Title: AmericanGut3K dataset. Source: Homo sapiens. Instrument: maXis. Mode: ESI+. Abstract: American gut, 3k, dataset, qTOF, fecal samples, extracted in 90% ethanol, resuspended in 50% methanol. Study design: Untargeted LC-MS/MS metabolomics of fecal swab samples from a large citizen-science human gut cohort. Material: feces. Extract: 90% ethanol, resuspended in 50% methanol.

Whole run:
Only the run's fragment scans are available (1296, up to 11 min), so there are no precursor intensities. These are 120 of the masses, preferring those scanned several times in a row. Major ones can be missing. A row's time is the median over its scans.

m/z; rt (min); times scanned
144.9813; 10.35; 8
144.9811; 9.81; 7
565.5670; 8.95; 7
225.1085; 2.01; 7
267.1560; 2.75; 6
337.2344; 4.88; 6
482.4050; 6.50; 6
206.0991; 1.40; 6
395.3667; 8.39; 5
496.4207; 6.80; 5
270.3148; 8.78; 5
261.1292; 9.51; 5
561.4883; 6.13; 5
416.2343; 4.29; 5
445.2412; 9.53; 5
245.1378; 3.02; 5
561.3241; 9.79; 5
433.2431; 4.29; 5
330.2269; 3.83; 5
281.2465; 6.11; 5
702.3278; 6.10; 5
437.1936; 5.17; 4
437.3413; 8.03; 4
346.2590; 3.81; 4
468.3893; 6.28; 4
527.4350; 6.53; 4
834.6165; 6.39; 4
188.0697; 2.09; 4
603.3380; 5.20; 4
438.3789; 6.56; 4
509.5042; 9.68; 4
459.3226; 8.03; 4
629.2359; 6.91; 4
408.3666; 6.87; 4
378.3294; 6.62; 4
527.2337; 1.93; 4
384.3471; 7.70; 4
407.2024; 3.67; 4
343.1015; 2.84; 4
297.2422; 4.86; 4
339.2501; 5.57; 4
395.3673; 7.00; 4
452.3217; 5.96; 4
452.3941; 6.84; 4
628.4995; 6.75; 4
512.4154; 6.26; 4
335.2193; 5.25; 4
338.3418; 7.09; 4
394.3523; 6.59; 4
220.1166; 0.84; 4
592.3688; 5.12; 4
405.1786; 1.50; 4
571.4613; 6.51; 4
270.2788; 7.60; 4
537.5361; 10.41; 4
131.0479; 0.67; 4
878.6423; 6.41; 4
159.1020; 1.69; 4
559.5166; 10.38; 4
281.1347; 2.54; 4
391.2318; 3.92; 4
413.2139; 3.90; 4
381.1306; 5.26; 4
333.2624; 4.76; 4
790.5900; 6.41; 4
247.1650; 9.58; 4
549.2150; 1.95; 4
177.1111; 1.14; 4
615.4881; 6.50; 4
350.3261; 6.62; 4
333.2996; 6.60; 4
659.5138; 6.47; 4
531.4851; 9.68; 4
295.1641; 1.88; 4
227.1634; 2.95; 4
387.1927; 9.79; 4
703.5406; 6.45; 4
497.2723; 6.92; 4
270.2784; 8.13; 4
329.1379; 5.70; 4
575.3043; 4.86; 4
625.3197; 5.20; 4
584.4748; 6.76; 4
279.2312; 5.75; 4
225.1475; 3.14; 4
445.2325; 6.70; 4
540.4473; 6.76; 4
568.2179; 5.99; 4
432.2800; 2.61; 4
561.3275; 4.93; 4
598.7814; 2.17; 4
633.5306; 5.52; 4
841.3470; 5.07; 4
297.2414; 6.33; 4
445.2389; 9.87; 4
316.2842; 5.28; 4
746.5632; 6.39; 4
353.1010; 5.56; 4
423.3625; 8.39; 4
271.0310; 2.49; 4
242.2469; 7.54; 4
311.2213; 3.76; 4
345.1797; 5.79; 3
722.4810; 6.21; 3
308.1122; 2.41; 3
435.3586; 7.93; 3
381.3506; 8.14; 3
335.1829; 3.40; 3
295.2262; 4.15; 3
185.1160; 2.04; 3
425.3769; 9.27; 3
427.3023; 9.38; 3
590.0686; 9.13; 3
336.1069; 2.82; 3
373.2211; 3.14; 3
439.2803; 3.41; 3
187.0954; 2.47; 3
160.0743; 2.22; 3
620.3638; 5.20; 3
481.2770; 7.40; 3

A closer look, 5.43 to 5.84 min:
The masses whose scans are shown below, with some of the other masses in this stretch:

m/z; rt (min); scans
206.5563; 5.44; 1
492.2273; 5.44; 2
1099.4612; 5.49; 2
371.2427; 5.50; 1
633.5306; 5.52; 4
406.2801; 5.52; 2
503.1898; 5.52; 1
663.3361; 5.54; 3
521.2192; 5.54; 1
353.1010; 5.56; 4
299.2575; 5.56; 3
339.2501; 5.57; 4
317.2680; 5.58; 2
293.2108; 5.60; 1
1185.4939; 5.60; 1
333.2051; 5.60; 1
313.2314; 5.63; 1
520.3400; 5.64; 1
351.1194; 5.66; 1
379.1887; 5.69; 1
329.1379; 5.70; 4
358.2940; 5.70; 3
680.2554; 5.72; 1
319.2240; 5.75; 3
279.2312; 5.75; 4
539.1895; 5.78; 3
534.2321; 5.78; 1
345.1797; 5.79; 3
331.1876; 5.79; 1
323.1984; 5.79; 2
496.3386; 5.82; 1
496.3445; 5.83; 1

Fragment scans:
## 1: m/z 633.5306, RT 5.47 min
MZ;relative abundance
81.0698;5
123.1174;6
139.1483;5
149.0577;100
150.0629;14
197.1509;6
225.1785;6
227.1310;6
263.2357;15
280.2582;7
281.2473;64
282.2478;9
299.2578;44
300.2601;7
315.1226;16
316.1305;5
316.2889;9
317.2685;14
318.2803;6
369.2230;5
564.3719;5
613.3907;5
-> Ion formula probably C36H73O8+. (p = 0.67).
Assigned peaks:
  m/z 81.0698 C6H9+
  m/z 123.1174 C9H15+
  m/z 139.1483 C10H19+
  m/z 263.2357 C18H31O+
  m/z 281.2473 C18H33O2+
  m/z 299.2578 C18H35O3+
  m/z 317.2685 C18H37O4+

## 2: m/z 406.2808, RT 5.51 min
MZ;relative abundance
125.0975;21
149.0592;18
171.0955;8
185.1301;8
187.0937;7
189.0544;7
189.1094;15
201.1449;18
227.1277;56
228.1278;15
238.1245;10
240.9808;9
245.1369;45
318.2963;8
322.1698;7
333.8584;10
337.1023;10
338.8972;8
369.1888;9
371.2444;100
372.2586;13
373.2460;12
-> Precursor loses H2O + NH3 to 371.2444. Candidate ion formulas, none certain: C20H40NO7+, score 0.12. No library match.

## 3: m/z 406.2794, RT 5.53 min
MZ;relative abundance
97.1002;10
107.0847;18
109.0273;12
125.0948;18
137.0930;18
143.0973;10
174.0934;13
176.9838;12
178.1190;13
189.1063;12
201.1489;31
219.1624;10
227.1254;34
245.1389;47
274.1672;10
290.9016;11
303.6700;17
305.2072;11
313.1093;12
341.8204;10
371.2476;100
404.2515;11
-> Fragments with one fitting formula: 107.0847 C8H11+, 97.1002 C7H13+. No confident formula. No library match.

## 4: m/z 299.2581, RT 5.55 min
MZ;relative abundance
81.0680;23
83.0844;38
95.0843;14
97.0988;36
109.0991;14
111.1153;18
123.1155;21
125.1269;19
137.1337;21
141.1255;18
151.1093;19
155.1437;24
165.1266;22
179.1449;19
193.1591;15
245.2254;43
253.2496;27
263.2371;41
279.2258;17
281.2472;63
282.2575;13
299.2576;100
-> Ion formula C18H35O3+; adduct and structure open. This scan alone may not settle the call.

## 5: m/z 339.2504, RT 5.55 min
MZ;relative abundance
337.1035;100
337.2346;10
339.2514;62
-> Ion formula probably C18H36NaO4+. Some main peaks are unassigned, so the spectrum may be mixed.

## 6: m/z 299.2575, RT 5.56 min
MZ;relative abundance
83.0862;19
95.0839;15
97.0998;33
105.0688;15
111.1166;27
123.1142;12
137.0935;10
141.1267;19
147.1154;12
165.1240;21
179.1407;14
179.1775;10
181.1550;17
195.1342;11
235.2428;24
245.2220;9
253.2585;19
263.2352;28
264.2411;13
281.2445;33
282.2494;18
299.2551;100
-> Precursor loses 2 H2O to 263.2352. Fragments with one fitting formula: 111.1166 C8H15+, 83.0862 C6H11+. No confident formula. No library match.

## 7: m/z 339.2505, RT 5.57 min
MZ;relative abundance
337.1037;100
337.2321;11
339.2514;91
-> Ion formula probably C18H36NaO4+.

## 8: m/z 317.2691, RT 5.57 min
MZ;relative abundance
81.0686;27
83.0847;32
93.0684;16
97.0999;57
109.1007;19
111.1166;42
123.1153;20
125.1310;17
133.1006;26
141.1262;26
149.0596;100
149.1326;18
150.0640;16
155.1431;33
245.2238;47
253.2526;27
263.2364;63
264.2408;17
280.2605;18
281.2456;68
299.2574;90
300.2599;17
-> Ion formula C18H37O4+; adduct and structure open.

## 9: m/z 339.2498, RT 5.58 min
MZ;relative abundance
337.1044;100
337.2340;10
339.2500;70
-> Ion formula probably C18H36NaO4+. This scan alone may not settle the call. Some main peaks are unassigned, so the spectrum may be mixed.

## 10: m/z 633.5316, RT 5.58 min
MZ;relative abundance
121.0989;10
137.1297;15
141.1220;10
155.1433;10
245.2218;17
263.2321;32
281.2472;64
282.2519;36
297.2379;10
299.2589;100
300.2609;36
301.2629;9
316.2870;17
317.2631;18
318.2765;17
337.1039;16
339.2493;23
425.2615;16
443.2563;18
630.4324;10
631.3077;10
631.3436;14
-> Ion formula C36H73O8+; adduct and structure open. This scan alone may not settle the call. Some main peaks are unassigned, so the spectrum may be mixed.

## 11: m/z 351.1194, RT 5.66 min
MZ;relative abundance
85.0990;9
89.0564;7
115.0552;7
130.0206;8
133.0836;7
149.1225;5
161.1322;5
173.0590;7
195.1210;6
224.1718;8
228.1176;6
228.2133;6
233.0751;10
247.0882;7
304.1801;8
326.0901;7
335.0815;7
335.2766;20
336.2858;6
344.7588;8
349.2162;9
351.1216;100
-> Ion formula C19H20NaO5+; adduct and structure open. Another ion of the same compound would help confirm this.

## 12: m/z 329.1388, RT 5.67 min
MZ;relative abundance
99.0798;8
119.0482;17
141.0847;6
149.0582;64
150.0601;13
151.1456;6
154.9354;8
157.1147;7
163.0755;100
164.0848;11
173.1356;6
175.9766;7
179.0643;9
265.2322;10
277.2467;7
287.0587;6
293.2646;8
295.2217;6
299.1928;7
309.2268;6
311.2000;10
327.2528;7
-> Ion C19H21O5+, likely [M+H]+ of C19H20O5; structure open. (p = 0.84).
Assigned peaks:
  m/z 99.0798 C6H11O+
  m/z 119.0482 C8H7O+
  m/z 163.0755 C10H11O2+ (loss of C9H10O3)

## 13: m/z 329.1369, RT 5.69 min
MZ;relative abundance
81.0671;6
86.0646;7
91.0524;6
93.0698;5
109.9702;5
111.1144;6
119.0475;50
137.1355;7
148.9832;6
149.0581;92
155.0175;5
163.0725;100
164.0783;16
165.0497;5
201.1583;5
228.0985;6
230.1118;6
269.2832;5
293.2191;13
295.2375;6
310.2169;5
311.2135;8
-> Ion formula probably C19H21O5+. This scan alone may not settle the call. Some main peaks are unassigned, so the spectrum may be mixed.

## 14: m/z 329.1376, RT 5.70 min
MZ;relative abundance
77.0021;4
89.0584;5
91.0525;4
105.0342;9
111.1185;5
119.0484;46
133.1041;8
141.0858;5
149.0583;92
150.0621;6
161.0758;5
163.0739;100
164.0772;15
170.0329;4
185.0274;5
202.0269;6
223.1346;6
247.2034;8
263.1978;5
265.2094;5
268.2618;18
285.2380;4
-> Ion formula probably C19H21O5+. This scan alone may not settle the call.

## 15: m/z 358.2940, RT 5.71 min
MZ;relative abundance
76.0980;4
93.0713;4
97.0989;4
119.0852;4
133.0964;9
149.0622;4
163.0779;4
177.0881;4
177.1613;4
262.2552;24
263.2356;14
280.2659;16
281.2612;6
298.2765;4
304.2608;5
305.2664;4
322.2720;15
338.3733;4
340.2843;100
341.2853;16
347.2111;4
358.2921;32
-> Ion formula probably C20H40NO4+. This scan alone may not settle the call. (p = 0.69).
Assigned peaks:
  m/z 263.2356 C18H31O+
  m/z 322.2720 C20H36NO2+ (loss of 2 H2O)
  m/z 340.2843 C20H38NO3+ (loss of H2O)
  m/z 358.2921 precursor

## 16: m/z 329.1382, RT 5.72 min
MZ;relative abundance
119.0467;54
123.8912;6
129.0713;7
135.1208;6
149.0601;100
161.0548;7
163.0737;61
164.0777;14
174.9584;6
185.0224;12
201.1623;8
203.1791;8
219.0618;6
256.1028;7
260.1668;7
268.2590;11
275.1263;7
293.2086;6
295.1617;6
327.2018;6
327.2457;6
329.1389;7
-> Ion C19H21O5+, likely [M+H]+ of C19H20O5; structure open.

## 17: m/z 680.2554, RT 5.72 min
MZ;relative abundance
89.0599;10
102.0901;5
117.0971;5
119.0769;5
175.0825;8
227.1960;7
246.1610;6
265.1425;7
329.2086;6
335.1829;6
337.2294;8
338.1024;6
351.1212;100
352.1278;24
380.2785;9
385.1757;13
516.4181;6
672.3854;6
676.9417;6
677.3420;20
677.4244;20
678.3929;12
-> Ion formula probably C32H42NO15+. (p = 0.67).
Assigned peaks:
  m/z 89.0599 C4H9O2+
  m/z 265.1425 C15H21O4+
  m/z 329.2086 C21H29O3+
  m/z 335.1829 C19H27O5+
  m/z 338.1024 C19H16NO5+
  m/z 351.1212 C21H19O5+
  m/z 352.1278 C21H20O5+•

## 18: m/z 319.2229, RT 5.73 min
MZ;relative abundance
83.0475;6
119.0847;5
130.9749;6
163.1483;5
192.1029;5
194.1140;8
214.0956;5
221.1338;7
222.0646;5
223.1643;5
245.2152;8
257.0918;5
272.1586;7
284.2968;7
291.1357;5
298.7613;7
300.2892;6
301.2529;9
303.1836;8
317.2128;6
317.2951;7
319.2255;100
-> Ion formula probably C18H32NaO3+. Another ion of the same compound would help confirm this.

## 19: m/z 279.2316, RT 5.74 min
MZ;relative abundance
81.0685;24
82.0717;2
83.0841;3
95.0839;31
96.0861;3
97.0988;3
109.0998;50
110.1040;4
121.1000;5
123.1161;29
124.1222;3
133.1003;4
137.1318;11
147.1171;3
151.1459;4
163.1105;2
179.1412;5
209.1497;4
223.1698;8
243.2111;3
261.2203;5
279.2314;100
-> Ion formula C18H31O2+; adduct and structure open. This scan alone may not settle the call.

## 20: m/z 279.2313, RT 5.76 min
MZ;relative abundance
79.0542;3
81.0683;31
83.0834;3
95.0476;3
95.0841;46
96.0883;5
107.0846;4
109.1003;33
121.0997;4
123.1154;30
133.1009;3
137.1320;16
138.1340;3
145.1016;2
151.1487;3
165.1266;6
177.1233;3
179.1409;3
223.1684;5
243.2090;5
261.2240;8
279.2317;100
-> Ion formula C18H31O2+; adduct and structure open. This scan alone may not settle the call.

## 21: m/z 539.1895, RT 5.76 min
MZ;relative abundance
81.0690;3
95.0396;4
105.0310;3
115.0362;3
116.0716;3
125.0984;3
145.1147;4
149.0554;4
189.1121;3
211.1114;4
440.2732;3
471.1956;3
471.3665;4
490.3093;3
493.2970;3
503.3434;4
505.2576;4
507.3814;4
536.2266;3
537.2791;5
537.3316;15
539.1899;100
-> Fragments with one fitting formula: 81.0690 C6H9+. No confident formula. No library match.

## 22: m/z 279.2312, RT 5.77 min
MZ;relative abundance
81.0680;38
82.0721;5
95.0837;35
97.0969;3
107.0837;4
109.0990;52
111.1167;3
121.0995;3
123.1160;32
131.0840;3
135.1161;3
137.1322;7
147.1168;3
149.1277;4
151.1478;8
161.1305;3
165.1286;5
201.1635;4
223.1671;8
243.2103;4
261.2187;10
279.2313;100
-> Ion formula C18H31O2+; adduct and structure open. This scan alone may not settle the call.

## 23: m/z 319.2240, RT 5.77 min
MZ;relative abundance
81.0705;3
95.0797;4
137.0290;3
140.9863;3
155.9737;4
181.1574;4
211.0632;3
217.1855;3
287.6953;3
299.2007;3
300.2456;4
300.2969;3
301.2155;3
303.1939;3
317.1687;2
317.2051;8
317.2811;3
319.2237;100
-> Ion formula probably C18H32NaO3+.

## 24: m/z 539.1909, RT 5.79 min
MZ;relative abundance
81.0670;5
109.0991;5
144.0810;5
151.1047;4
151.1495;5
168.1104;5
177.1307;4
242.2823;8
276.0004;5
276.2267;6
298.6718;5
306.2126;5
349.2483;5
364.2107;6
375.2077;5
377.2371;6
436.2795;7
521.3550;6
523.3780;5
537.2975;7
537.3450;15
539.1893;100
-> Fragments with one fitting formula: 144.0810 C10H10N+. No confident formula. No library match.

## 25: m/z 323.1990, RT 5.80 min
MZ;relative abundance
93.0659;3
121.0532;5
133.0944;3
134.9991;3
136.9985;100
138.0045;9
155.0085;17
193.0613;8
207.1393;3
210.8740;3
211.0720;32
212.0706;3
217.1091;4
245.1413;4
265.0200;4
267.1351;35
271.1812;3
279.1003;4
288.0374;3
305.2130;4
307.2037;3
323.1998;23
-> Ion formula probably C15H32O5P+. (p = 0.66).
Candidates for C15H31O5P [M+H]+, with the chance of each:
  butyl 3-dibutoxyphosphorylpropanoate, CCCCOC(=O)CCP(=O)(OCCCC)OCCCC (0.42)
  butyl 2-dibutoxyphosphorylpropanoate, CCCCOC(=O)C(C)P(=O)(OCCCC)OCCCC (0.07)
  not listed (0.51)
Assigned peaks:
  m/z 136.9985 C3H6O4P+ (loss of C12H26O)
  m/z 193.0613 C7H14O4P+ (loss of C8H18O)
  m/z 211.0720 C7H16O5P+ (loss of C8H16)
  m/z 267.1351 C11H24O5P+ (loss of C4H8)
  m/z 323.1998 precursor

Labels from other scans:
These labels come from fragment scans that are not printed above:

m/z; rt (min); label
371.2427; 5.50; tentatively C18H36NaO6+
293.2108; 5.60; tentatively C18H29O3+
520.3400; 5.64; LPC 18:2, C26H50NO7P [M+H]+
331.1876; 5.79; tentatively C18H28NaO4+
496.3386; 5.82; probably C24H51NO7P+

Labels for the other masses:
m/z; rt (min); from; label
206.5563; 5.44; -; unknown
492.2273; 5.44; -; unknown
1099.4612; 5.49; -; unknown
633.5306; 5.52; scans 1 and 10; tentatively C36H73O8+
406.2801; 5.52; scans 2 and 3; unknown
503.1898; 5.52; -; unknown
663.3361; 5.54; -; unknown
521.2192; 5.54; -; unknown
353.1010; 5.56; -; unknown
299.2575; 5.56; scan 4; probably C18H35O3+
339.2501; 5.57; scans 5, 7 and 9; tentatively C18H36NaO4+ (the spectrum may be mixed)
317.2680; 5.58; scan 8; probably C18H37O4+
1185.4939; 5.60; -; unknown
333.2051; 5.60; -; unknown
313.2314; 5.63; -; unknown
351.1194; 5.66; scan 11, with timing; probably [M+Na]+ of the molecule that gives 329.1379 (C19H20O5)
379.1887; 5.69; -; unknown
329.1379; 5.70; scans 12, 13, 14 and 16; probably C19H20O5 [M+H]+
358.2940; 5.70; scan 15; tentatively C20H40NO4+
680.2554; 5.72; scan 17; tentatively C32H42NO15+
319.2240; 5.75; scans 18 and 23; tentatively C18H32NaO3+
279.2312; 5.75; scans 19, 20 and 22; probably C18H31O2+
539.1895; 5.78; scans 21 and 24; unknown
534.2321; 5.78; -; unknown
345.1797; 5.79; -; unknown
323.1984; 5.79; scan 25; tentatively C15H32O5P+
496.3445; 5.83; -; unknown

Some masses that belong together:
- At 5.70 min, 2 masses probably come from one molecule, C19H20O5: 329.1379 [M+H]+ and 351.1194 [M+Na]+.